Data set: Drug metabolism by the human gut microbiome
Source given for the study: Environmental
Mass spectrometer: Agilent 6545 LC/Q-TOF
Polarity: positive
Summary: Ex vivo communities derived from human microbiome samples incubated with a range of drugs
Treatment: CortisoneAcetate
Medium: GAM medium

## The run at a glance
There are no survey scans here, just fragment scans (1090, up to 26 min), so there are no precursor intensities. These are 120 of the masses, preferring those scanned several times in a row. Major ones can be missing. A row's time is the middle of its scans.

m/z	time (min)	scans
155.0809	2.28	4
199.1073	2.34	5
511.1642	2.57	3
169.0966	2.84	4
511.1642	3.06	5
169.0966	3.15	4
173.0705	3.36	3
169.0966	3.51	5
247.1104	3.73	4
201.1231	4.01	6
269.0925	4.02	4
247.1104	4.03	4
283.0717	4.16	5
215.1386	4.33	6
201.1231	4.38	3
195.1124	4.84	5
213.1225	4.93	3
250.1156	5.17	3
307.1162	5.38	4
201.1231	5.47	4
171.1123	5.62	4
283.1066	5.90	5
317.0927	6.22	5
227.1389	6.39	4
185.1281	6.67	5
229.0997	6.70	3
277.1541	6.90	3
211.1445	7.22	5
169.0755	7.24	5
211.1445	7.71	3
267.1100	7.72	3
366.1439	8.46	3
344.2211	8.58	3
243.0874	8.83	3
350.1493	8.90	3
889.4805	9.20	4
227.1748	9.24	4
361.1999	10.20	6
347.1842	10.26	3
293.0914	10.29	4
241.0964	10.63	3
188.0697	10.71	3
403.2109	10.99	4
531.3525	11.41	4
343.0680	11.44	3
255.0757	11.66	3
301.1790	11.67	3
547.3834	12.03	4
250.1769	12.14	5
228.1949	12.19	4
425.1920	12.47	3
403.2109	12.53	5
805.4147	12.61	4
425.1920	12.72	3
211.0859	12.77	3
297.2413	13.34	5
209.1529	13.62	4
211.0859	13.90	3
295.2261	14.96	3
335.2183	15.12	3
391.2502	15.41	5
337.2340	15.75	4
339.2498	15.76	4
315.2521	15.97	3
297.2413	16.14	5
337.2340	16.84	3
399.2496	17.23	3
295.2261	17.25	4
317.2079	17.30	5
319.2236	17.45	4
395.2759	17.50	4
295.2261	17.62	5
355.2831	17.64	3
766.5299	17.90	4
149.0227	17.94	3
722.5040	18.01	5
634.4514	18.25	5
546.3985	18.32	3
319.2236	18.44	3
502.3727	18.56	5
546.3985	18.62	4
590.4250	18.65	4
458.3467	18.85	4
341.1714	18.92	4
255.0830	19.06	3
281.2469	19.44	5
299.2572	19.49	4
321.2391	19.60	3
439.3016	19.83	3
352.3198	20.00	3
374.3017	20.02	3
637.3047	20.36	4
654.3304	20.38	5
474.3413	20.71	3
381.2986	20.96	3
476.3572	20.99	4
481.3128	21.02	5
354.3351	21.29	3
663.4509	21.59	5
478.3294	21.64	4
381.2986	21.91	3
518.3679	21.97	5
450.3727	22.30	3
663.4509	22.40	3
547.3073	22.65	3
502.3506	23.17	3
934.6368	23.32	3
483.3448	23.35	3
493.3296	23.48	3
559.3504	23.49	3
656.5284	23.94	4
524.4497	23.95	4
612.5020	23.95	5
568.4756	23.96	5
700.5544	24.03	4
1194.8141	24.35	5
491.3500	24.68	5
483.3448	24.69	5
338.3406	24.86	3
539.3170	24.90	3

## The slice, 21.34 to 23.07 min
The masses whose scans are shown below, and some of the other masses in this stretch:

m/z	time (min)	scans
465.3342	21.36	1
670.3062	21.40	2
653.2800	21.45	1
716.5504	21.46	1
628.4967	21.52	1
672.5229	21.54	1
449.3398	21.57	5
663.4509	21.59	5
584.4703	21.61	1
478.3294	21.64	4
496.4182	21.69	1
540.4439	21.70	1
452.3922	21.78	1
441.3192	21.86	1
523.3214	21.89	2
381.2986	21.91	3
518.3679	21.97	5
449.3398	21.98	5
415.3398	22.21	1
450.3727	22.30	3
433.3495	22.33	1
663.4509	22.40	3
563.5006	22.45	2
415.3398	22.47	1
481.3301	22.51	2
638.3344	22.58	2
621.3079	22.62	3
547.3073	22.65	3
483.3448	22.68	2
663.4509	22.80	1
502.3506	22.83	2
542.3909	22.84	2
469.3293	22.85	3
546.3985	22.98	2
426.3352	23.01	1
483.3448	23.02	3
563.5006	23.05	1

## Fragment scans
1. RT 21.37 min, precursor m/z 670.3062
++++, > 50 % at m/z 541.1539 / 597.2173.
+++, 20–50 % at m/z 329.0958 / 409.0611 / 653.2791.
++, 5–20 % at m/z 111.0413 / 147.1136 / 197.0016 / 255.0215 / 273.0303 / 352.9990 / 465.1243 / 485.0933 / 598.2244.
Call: Precursor loses NH3 to 653.2791. Tentative formulas, best first: C36H45N3NaO8+ 0.09. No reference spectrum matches.

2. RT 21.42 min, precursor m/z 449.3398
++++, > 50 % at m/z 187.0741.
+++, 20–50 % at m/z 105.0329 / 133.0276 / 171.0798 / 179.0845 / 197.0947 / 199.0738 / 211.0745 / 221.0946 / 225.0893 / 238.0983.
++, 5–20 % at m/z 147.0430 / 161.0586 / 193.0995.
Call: Likely formula C31H44O2 ([M+H]+, ion C31H45O2+). Class: Prenol lipids.
Possible structures (probability): 0.09 Phytonadione epoxide, (E,2S,3R)-, CC(=CCC12OC1(C)C(=O)c1ccccc1C2=O)CCCC(C)CCCC(C)CCCC(C)C as [M+H-H2O]+; 0.06 CC(C=CCC(C)CCCC(C)CCCC(C)C)=CC=C1C(=O)c2ccccc2C(=O)C1C as [M+H]+ (in silico); 0.03 C#CC(C)(CCCC(C)CCCC(C)CCCC(C)C)C1=C(C)C(=O)c2ccccc2C1=O as [M+H]+; 0.82 something else
Peaks: 238.0983 C16H14O2+•; 225.0893 C15H13O2+; 221.0946 C16H13O+; 211.0745 C14H11O2+; 199.0738 C13H11O2+; 197.0947 C14H13O+; 193.0995 C15H13+; 187.0741 C12H11O2+; 179.0845 C14H11+; 171.0798 C12H11O+; 161.0586 C10H9O2+; 147.0430 C9H7O2+; 133.0276 C8H5O2+; 105.0329 C7H5O+

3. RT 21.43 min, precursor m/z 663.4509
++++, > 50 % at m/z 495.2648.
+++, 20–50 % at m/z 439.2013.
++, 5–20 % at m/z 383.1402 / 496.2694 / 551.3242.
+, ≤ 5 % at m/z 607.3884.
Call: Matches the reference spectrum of Tris(2,4-di-tert-butylphenyl)phosphate. Formula C42H63O4P, ion [M+H]+, structure c1(OP(=O)(Oc2ccc(C(C)(C)C)cc2C(C)(C)C)Oc2ccc(C(C)(C)C)cc2C(C)(C)C)ccc(C(C)(C)C)cc1C(C)(C)C. (Organic acids and derivatives > Organic phosphoric acids and derivatives).
Peaks: 607.3884 C38H56O4P+ loss of C4H8; 551.3242 C34H48O4P+; 495.2648 C30H40O4P+; 439.2013 C26H32O4P+; 383.1402 C22H24O4P+

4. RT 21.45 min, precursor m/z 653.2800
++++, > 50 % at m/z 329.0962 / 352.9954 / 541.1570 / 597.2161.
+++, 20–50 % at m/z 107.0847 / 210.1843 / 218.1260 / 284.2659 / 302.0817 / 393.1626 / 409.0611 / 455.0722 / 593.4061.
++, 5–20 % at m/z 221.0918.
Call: Precursor loses C4H8 to 597.2161. By mass alone: 107.0847 C8H11+. Formula: undetermined. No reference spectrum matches.

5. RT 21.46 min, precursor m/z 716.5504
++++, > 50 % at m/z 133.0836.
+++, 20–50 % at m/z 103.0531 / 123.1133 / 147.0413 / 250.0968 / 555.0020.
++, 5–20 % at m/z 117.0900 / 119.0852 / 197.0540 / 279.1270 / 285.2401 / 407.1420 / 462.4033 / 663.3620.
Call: Ion formula probably C36H78NO12+. Much of the strong signal is not assigned to this ion.

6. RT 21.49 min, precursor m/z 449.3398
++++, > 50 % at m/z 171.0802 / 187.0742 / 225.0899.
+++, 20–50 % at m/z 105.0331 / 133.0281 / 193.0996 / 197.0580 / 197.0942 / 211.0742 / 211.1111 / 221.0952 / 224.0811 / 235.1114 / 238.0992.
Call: Likely formula C31H44O2 ([M+H]+, ion C31H45O2+). Class: Prenol lipids.
Possible structures (probability): 0.27 CC(=CCC1=C(C)C(=O)c2ccccc2C1=O)CCC=C(C)CCCC(C)CCCC(C)C as [M+H]+; 0.09 Phytonadione epoxide, (E,2S,3R)-, CC(=CCC12OC1(C)C(=O)c1ccccc1C2=O)CCCC(C)CCCC(C)CCCC(C)C as [M+H-H2O]+; 0.64 something else
Peaks: 238.0992 C16H14O2+•; 235.1114 C17H15O+; 225.0899 C15H13O2+; 224.0811 C15H12O2+•; 221.0952 C16H13O+; 211.1111 C15H15O+; 211.0742 C14H11O2+; 197.0942 C14H13O+; 197.0580 C13H9O2+; 193.0996 C15H13+; 187.0742 C12H11O2+; 171.0802 C12H11O+; 133.0281 C8H5O2+; 105.0331 C7H5O+

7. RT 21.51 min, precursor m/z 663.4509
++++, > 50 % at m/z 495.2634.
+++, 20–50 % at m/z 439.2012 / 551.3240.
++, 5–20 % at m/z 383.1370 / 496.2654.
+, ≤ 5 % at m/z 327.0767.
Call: Likely Tris(2,4-di-tert-butylphenyl)phosphate, CC(C)(C)c1ccc(OP(=O)(Oc2ccc(C(C)(C)C)cc2C(C)(C)C)Oc2ccc(C(C)(C)C)cc2C(C)(C)C)c(C(C)(C)C)c1 (C42H63O4P, [M+H]+). Class: Organic phosphoric acids and derivatives.
Possible structures for C42H63O4P [M+H]+ (probability): 0.82 Tris(2,4-di-tert-butylphenyl)phosphate, CC(C)(C)c1ccc(OP(=O)(Oc2ccc(C(C)(C)C)cc2C(C)(C)C)Oc2ccc(C(C)(C)C)cc2C(C)(C)C)c(C(C)(C)C)c1; 0.18 something else
Peaks: 551.3240 C34H48O4P+; 495.2634 C30H40O4P+; 439.2012 C26H32O4P+; 383.1370 C22H24O4P+

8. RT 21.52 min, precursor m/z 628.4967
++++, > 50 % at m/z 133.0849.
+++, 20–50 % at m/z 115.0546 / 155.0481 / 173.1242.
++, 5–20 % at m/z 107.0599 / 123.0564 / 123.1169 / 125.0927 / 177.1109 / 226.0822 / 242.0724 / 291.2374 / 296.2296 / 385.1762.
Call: Ion formula probably C32H70NO10+.
Possible structures for C32H66O10 [M+NH4]+ (probability): 0.48 CCCCCCCCCCCCCCOCCOCCOCCOCCOCCOCCOCCOCCOCCO; 0.52 something else
Peaks: 226.0822 C11H14O5+•; 177.1109 C8H17O4+; 155.0481 C11H7O+; 133.0849 C6H13O3+; 123.1169 C9H15+; 115.0546 C9H7+

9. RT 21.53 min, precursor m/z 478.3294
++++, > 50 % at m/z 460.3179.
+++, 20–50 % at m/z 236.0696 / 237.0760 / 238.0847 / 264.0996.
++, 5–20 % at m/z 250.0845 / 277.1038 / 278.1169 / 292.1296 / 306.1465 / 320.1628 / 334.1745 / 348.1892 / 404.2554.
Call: Likely formula C31H43NO3 ([M+H]+, ion C31H44NO3+).
Peaks: 460.3179 C31H42NO2+ loss of H2O; 404.2554 C27H34NO2+ loss of C4H10O; 320.1628 C21H22NO2+; 306.1465 C20H20NO2+; 292.1296 C19H18NO2+; 278.1169 C18H16NO2+; 264.0996 C17H14NO2+; 250.0845 C16H12NO2+; 238.0847 C15H12NO2+; 237.0760 C15H11NO2+•; 236.0696 C15H10NO2+

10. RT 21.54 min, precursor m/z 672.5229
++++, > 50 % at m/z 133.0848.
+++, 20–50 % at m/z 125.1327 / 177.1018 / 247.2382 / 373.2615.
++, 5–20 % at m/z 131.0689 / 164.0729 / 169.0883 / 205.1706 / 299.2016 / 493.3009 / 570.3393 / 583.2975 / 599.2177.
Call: By mass alone: 125.1327 C9H17+. Formula: undetermined. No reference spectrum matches.

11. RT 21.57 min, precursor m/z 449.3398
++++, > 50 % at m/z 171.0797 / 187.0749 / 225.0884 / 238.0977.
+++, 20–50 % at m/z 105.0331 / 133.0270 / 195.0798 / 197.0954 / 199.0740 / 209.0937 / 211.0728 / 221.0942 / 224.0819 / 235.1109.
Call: Likely formula C31H44O2 ([M+H]+, ion C31H45O2+). Class: Prenol lipids.
Possible structures (probability): 0.09 Phytonadione epoxide, (E,2S,3R)-, CC(=CCC12OC1(C)C(=O)c1ccccc1C2=O)CCCC(C)CCCC(C)CCCC(C)C as [M+H-H2O]+; 0.06 CC(C=CCC(C)CCCC(C)CCCC(C)C)=CC=C1C(=O)c2ccccc2C(=O)C1C as [M+H]+ (in silico); 0.03 C#CC(C)(CCCC(C)CCCC(C)CCCC(C)C)C1=C(C)C(=O)c2ccccc2C1=O as [M+H]+; 0.82 something else
Peaks: 238.0977 C16H14O2+•; 235.1109 C17H15O+; 225.0884 C15H13O2+; 224.0819 C15H12O2+•; 221.0942 C16H13O+; 211.0728 C14H11O2+; 209.0937 C15H13O+; 199.0740 C13H11O2+; 197.0954 C14H13O+; 195.0798 C14H11O+; 187.0749 C12H11O2+; 171.0797 C12H11O+; 133.0270 C8H5O2+; 105.0331 C7H5O+

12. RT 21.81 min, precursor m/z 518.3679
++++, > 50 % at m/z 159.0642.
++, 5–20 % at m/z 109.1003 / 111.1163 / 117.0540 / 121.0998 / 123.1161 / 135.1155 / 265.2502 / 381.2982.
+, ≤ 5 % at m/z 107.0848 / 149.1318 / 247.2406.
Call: Likely formula C27H48O8 ([M+NH4]+, ion C27H52NO8+).
Possible structures for C27H48O8 [M+NH4]+ (probability): 0.23 2,3-diacetyloxypropyl 12-acetyloxyoctadecanoate, CCCCCCC(CCCCCCCCCCC(=O)OCC(COC(C)=O)OC(C)=O)OC(C)=O; 0.08 CCCCCCCC(CCCCCCCCCC(=O)OCC(COC(C)=O)OC(C)=O)OC(C)=O; 0.08 2,3-diacetyloxypropyl 10-acetyloxyoctadecanoate, CCCCCCCCC(CCCCCCCCC(=O)OCC(COC(C)=O)OC(C)=O)OC(C)=O; 0.07 2,3-diacetyloxypropyl 9-acetyloxyoctadecanoate, CCCCCCCCCC(CCCCCCCC(=O)OCC(COC(C)=O)OC(C)=O)OC(C)=O; 0.05 1,3-diacetyloxypropan-2-yl 12-acetyloxyoctadecanoate, CCCCCCC(CCCCCCCCCCC(=O)OC(COC(C)=O)COC(C)=O)OC(C)=O; 0.49 something else
Peaks: 381.2982 C23H41O4+; 265.2502 C18H33O+; 159.0642 C7H11O4+; 149.1318 C11H17+; 135.1155 C10H15+; 123.1161 C9H15+; 121.0998 C9H13+; 117.0540 C5H9O3+; 111.1163 C8H15+; 109.1003 C8H13+; 107.0848 C8H11+

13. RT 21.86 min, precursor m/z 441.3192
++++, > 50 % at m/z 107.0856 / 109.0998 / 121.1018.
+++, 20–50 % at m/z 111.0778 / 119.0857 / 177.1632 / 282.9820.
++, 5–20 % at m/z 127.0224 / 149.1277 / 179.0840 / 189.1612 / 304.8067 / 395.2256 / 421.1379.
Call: By mass alone: 119.0857 C9H11+, 107.0856 C8H11+. Formula: undetermined. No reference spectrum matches.

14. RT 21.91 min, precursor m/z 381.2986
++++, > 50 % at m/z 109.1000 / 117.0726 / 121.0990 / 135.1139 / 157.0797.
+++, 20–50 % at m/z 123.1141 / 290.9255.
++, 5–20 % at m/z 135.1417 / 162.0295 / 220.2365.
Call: Ion formula probably C23H41O4+. Much of the strong signal is not assigned to this ion.

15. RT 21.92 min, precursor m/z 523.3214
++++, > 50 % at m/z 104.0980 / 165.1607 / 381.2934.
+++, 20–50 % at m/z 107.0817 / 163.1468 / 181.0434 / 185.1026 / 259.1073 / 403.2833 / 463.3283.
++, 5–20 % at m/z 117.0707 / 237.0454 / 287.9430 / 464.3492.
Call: [M+Na]+ of C27H48O8; a weak lead is 2,3-diacetyloxypropyl 10-acetyloxyoctadecanoate, CCCCCCCCC(CCCCCCCCC(=O)OCC(COC(C)=O)OC(C)=O)OC(C)=O or something close to it. Another ion of the same compound would help confirm this.
Peaks: 403.2833 C25H39O4+; 381.2934 C21H42NaO4+; 163.1468 C12H19+

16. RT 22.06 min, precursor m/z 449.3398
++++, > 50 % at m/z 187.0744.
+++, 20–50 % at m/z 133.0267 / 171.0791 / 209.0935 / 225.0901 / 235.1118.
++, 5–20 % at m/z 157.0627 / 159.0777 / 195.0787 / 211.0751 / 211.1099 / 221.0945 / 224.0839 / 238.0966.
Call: Likely formula C31H44O2 ([M+H]+, ion C31H45O2+). Class: Prenol lipids.
Possible structures (probability): 0.09 Phytonadione epoxide, (E,2S,3R)-, CC(=CCC12OC1(C)C(=O)c1ccccc1C2=O)CCCC(C)CCCC(C)CCCC(C)C as [M+H-H2O]+; 0.06 CC(C=CCC(C)CCCC(C)CCCC(C)C)=CC=C1C(=O)c2ccccc2C(=O)C1C as [M+H]+ (in silico); 0.03 C#CC(C)(CCCC(C)CCCC(C)CCCC(C)C)C1=C(C)C(=O)c2ccccc2C1=O as [M+H]+; 0.82 something else
Peaks: 238.0966 C16H14O2+•; 235.1118 C17H15O+; 225.0901 C15H13O2+; 221.0945 C16H13O+; 211.1099 C15H15O+; 211.0751 C14H11O2+; 209.0935 C15H13O+; 195.0787 C14H11O+; 187.0744 C12H11O2+; 171.0791 C12H11O+; 133.0267 C8H5O2+

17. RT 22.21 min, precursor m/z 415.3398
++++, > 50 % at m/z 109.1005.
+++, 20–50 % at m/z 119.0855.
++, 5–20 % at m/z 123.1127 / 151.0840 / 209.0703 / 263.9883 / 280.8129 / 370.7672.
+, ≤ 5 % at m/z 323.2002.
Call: Tentative formulas, best first: C24H47O5+ 0.54. Top candidate: [M+H]+ of C24H46O5. Assuming C24H47O5+: fragment formulas: 119.0855 C9H11+, 109.1005 C8H13+. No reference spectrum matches.

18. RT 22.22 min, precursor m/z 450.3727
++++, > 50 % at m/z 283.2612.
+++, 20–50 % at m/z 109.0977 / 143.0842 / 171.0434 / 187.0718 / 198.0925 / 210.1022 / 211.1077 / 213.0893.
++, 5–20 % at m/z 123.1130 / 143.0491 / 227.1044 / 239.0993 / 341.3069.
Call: By mass alone: 143.0842 C11H11+. Formula: undetermined. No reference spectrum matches.

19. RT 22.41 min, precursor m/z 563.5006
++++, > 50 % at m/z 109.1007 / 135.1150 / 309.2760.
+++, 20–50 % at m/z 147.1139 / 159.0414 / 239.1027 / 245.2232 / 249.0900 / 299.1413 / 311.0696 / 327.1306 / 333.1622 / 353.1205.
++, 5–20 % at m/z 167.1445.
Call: Ion formula probably C36H67O4+. Much of the strong signal is not assigned to this ion.

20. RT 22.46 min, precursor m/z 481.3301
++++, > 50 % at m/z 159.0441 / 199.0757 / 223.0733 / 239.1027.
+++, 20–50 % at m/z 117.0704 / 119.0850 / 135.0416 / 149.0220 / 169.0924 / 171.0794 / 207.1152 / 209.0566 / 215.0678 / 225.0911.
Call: By mass alone: 119.0850 C9H11+. Formula: undetermined. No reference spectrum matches.

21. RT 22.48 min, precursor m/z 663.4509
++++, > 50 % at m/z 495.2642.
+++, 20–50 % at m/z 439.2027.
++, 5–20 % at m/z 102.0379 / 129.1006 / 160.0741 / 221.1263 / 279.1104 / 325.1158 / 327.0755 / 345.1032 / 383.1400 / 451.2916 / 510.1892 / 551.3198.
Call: Likely formula C42H63O4P ([M+H]+, ion C42H64O4P+). Class: Organic phosphoric acids and derivatives.
Possible structures for C42H63O4P [M+H]+ (probability): 0.31 Tris(2,4-di-tert-butylphenyl)phosphate, CC(C)(C)c1ccc(OP(=O)(Oc2ccc(C(C)(C)C)cc2C(C)(C)C)Oc2ccc(C(C)(C)C)cc2C(C)(C)C)c(C(C)(C)C)c1; 0.03 tris(2,5-ditert-butylphenyl) phosphate, CC(C)(C)c1ccc(C(C)(C)C)c(OP(=O)(Oc2cc(C(C)(C)C)ccc2C(C)(C)C)Oc2cc(C(C)(C)C)ccc2C(C)(C)C)c1; 0.03 tris(2,6-ditert-butylphenyl) phosphate, CC(C)(C)c1cccc(C(C)(C)C)c1OP(=O)(Oc1c(C(C)(C)C)cccc1C(C)(C)C)Oc1c(C(C)(C)C)cccc1C(C)(C)C; 0.63 something else
Peaks: 495.2642 C30H40O4P+; 451.2916 C26H44O4P+; 439.2027 C26H32O4P+; 383.1400 C22H24O4P+; 327.0755 C18H16O4P+

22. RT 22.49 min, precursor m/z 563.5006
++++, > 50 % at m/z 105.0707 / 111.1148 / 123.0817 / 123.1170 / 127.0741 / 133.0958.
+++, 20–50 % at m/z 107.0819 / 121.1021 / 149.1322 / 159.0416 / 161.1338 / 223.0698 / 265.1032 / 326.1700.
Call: Ion formula probably C36H67O4+. This scan alone may not settle the call. Much of the strong signal is not assigned to this ion.

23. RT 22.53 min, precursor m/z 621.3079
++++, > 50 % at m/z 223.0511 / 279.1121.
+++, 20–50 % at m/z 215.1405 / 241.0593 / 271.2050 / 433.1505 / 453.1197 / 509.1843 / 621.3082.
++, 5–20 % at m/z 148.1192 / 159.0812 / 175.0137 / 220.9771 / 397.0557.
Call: Likely formula C33H50O7P2 ([M+H]+, ion C33H51O7P2+).
Peaks: 621.3082 C33H51O7P2+ precursor; 509.1843 C25H35O7P2+; 453.1197 C21H27O7P2+; 433.1505 C19H31O7P2+; 397.0557 C17H19O7P2+; 271.2050 C19H27O+; 223.0511 C11H12O3P+; 215.1405 C15H19O+; 175.0137 C6H8O4P+

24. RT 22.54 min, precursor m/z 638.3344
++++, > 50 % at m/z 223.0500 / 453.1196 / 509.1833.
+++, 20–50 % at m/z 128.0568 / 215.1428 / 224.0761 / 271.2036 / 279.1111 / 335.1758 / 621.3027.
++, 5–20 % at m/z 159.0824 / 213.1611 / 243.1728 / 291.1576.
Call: Appears at about the same time as scan 23, and together they fit one molecule, C33H50O7P2, as [M+H]+ there and [M+NH4]+ here. [M+NH4]+ of C33H50O7P2; best candidate, uncertain: CC(C)(C)c1ccc(OP2OCC3(CO2)COP(=O)(Oc2ccc(C(C)(C)C)cc2C(C)(C)C)OC3)c(C(C)(C)C)c1.
Possible structures for C33H50O7P2 [M+NH4]+ (probability): 0.51 CC(C)(C)c1ccc(OP2OCC3(CO2)COP(=O)(Oc2ccc(C(C)(C)C)cc2C(C)(C)C)OC3)c(C(C)(C)C)c1; 0.49 something else
Peaks: 621.3027 C33H51O7P2+ loss of NH3; 509.1833 C25H35O7P2+; 453.1196 C21H27O7P2+; 291.1576 C17H23O4+; 271.2036 C19H27O+; 243.1728 C17H23O+; 223.0500 C11H12O3P+; 215.1428 C15H19O+; 213.1611 C16H21+

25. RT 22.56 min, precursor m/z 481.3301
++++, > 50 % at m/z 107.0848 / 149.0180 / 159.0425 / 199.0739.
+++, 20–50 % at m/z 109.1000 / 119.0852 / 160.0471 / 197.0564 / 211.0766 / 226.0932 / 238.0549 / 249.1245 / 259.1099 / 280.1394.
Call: By mass alone: 119.0852 C9H11+, 109.1000 C8H13+, 107.0848 C8H11+. Formula: undetermined. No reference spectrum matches.

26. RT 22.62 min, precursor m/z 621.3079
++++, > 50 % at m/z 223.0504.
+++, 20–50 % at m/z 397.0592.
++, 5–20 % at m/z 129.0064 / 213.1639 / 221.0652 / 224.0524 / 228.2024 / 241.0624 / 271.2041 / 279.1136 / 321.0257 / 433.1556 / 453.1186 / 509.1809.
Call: Elutes with scan 24, and together they fit one molecule, C33H50O7P2, as [M+NH4]+ there and [M+H]+ here. So this ion is probably C33H51O7P2+.
Possible structures for C33H50O7P2 [M+H]+ (probability): 0.29 CC(C)(C)c1ccc(OP2OCC3(CO2)COP(=O)(Oc2ccc(C(C)(C)C)cc2C(C)(C)C)OC3)c(C(C)(C)C)c1; 0.03 CC(C)(C)c1ccc(OP2(=O)OCC3(CO2)COP(=O)(c2ccc(C(C)(C)C)cc2C(C)(C)C)OC3)c(C(C)(C)C)c1 (in silico); 0.68 something else
Peaks: 509.1809 C25H35O7P2+; 453.1186 C21H27O7P2+; 397.0592 C17H19O7P2+; 321.0257 C11H15O7P2+; 271.2041 C19H27O+; 223.0504 C11H12O3P+; 213.1639 C16H21+

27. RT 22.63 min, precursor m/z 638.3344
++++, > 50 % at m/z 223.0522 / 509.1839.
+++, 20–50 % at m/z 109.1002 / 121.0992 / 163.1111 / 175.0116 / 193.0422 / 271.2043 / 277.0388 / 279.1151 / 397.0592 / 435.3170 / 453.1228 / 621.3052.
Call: Comes out with scan 23, and together they fit one molecule, C33H50O7P2, as [M+H]+ there and [M+NH4]+ here. So this ion is probably C33H54NO7P2+.
Peaks: 621.3052 C33H51O7P2+ loss of NH3; 509.1839 C25H35O7P2+; 453.1228 C21H27O7P2+; 397.0592 C17H19O7P2+; 279.1151 C22H15+; 271.2043 C19H27O+; 163.1111 C11H15O+; 109.1002 C8H13+

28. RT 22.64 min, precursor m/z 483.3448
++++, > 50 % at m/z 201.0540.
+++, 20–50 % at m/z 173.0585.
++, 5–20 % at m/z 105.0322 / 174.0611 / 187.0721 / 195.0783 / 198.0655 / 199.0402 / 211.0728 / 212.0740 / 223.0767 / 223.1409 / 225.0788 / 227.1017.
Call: Ion formula probably C31H47O4+. This scan alone may not settle the call.
Peaks: 211.0728 C14H11O2+; 201.0540 C12H9O3+; 195.0783 C14H11O+; 173.0585 C11H9O2+; 105.0322 C7H5O+

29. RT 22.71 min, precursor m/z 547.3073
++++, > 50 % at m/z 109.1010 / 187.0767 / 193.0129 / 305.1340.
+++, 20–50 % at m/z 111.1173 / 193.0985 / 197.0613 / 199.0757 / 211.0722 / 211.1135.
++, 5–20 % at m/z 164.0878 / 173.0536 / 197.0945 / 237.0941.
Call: By mass alone: 173.0536 C6H9N2O4+, 111.1173 C8H15+, 109.1010 C8H13+. Formula: undetermined. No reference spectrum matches.

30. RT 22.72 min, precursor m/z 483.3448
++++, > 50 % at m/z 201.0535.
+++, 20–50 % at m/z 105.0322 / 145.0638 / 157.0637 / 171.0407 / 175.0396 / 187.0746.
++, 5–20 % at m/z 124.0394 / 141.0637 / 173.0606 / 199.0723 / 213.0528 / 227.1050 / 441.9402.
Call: Ion formula probably C31H47O4+.
Peaks: 227.1050 C15H15O2+; 213.0528 C13H9O3+; 201.0535 C12H9O3+; 187.0746 C12H11O2+; 157.0637 C11H9O+; 145.0638 C10H9O+; 105.0322 C7H5O+

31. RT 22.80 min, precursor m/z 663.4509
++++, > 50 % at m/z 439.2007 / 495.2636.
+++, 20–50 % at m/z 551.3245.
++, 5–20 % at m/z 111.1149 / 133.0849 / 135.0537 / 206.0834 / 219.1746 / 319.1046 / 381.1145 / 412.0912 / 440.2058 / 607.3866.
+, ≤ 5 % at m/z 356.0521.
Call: [M+H]+ of C42H63O4P; best candidate, uncertain: Tris(2,4-di-tert-butylphenyl)phosphate, CC(C)(C)c1ccc(OP(=O)(Oc2ccc(C(C)(C)C)cc2C(C)(C)C)Oc2ccc(C(C)(C)C)cc2C(C)(C)C)c(C(C)(C)C)c1.
Possible structures for C42H63O4P [M+H]+ (probability): 0.50 Tris(2,4-di-tert-butylphenyl)phosphate, CC(C)(C)c1ccc(OP(=O)(Oc2ccc(C(C)(C)C)cc2C(C)(C)C)Oc2ccc(C(C)(C)C)cc2C(C)(C)C)c(C(C)(C)C)c1; 0.05 tris(3,4-ditert-butylphenyl) phosphate, CC(C)(C)c1ccc(OP(=O)(Oc2ccc(C(C)(C)C)c(C(C)(C)C)c2)Oc2ccc(C(C)(C)C)c(C(C)(C)C)c2)cc1C(C)(C)C; 0.04 tris(2,3-ditert-butylphenyl) phosphate, CC(C)(C)c1cccc(OP(=O)(Oc2cccc(C(C)(C)C)c2C(C)(C)C)Oc2cccc(C(C)(C)C)c2C(C)(C)C)c1C(C)(C)C; 0.04 tris(2,6-ditert-butylphenyl) phosphate, CC(C)(C)c1cccc(C(C)(C)C)c1OP(=O)(Oc1c(C(C)(C)C)cccc1C(C)(C)C)Oc1c(C(C)(C)C)cccc1C(C)(C)C; 0.04 tris(2,5-ditert-butylphenyl) phosphate, CC(C)(C)c1ccc(C(C)(C)C)c(OP(=O)(Oc2cc(C(C)(C)C)ccc2C(C)(C)C)Oc2cc(C(C)(C)C)ccc2C(C)(C)C)c1; 0.33 something else
Peaks: 607.3866 C38H56O4P+ loss of C4H8; 551.3245 C34H48O4P+; 495.2636 C30H40O4P+; 439.2007 C26H32O4P+; 219.1746 C15H23O+

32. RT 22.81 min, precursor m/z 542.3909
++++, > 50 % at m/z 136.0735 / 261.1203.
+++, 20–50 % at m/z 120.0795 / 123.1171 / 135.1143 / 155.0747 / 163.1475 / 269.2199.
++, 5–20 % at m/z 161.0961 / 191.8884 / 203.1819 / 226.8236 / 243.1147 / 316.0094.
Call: By mass alone: 163.1475 C12H19+, 123.1171 C9H15+. Formula: undetermined. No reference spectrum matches.

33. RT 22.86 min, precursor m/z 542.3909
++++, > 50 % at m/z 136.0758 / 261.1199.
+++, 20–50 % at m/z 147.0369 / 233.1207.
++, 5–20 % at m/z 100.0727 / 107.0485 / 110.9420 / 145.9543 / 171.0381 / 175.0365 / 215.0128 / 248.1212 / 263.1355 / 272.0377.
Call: By mass alone: 171.0381 C6H7N2O4+, 136.0758 C8H10NO+. Formula: undetermined. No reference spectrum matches.

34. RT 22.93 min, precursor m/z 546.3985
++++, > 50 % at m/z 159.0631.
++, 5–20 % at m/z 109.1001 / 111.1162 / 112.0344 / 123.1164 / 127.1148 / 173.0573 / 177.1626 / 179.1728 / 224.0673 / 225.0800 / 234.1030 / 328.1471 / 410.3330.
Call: By mass alone: 123.1164 C9H15+, 111.1162 C8H15+, 109.1001 C8H13+. Formula: undetermined. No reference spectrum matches.

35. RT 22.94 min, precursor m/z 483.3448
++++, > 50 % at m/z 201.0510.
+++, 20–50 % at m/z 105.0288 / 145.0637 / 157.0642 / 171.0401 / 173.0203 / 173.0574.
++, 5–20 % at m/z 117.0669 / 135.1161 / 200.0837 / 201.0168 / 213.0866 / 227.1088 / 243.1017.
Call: Ion formula probably C31H47O4+. Much of the strong signal is not assigned to this ion.

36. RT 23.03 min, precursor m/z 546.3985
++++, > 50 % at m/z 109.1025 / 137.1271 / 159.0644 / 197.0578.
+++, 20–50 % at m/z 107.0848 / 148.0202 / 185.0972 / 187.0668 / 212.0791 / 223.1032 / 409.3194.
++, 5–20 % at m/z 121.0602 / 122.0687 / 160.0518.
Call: By mass alone: 107.0848 C8H11+. Formula: undetermined. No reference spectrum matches.

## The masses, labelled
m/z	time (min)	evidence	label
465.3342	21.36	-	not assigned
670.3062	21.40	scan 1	not assigned
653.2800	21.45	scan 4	not assigned
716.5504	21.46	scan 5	tentatively C36H78NO12+ (the spectrum may be mixed), in a PEG-type series, so probably a contaminant
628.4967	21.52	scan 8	tentatively C32H70NO10+, in a PEG-type series, so probably a contaminant
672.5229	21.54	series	likely an ethoxylated polymer, in a series 44.026 Da apart in neutral mass
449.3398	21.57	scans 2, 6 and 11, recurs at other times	probably C31H44O2 [M+H]+ (perhaps background, or a peak's tail)
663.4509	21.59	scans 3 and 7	putatively Tris(2,4-di-tert-butylphenyl)phosphate, C42H63O4P [M+H]+, usually a lab contaminant
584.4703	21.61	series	likely an ethoxylated polymer, in a series 44.026 Da apart in neutral mass
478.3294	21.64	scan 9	probably C31H43NO3 [M+H]+
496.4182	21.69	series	likely an ethoxylated polymer, in a series 44.026 Da apart in neutral mass
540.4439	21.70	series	likely an ethoxylated polymer, in a series 44.026 Da apart in neutral mass
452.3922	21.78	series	likely an ethoxylated polymer, in a series 44.026 Da apart in neutral mass
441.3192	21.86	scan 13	not assigned
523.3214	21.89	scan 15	tentatively 2,3-diacetyloxypropyl 10-acetyloxyoctadecanoate or an isomer, C27H48O8 [M+Na]+
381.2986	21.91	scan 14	tentatively C23H41O4+ (the spectrum may be mixed)
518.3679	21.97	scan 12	probably C27H48O8 [M+NH4]+
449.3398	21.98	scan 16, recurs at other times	probably C31H44O2 [M+H]+ (perhaps background, or a peak's tail)
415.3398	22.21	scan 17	not assigned
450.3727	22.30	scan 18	not assigned
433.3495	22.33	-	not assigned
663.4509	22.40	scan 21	probably C42H63O4P [M+H]+
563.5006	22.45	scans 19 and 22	tentatively C36H67O4+ (the spectrum may be mixed)
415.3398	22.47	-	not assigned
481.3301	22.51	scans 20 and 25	not assigned
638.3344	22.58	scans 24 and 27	tentatively CC(C)(C)c1ccc(OP2OCC3(CO2)COP(=O)(Oc2ccc(C(C)(C)C)cc2C(C)(C)C)OC3)c(C(C)(C)C)c1, C33H50O7P2 [M+NH4]+, usually a lab contaminant
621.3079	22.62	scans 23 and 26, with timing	probably [M+H]+ of the molecule that gives 638.3344 (C33H50O7P2), usually a lab contaminant
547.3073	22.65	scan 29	not assigned
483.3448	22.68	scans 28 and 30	tentatively C31H47O4+
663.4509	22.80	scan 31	tentatively Tris(2,4-di-tert-butylphenyl)phosphate, C42H63O4P [M+H]+, usually a lab contaminant
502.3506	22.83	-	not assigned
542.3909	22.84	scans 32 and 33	not assigned
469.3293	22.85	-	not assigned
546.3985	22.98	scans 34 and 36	not assigned
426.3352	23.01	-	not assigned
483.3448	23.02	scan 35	tentatively C31H47O4+ (the spectrum may be mixed)
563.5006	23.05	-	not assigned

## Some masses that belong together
- At 22.58 min, 2 masses probably come from one molecule, tentatively CC(C)(C)c1ccc(OP2OCC3(CO2)COP(=O)(Oc2ccc(C(C)(C)C)cc2C(C)(C)C)OC3)c(C(C)(C)C)c1 (C33H50O7P2), usually a lab contaminant: 638.3344 [M+NH4]+ and 621.3079 [M+H]+.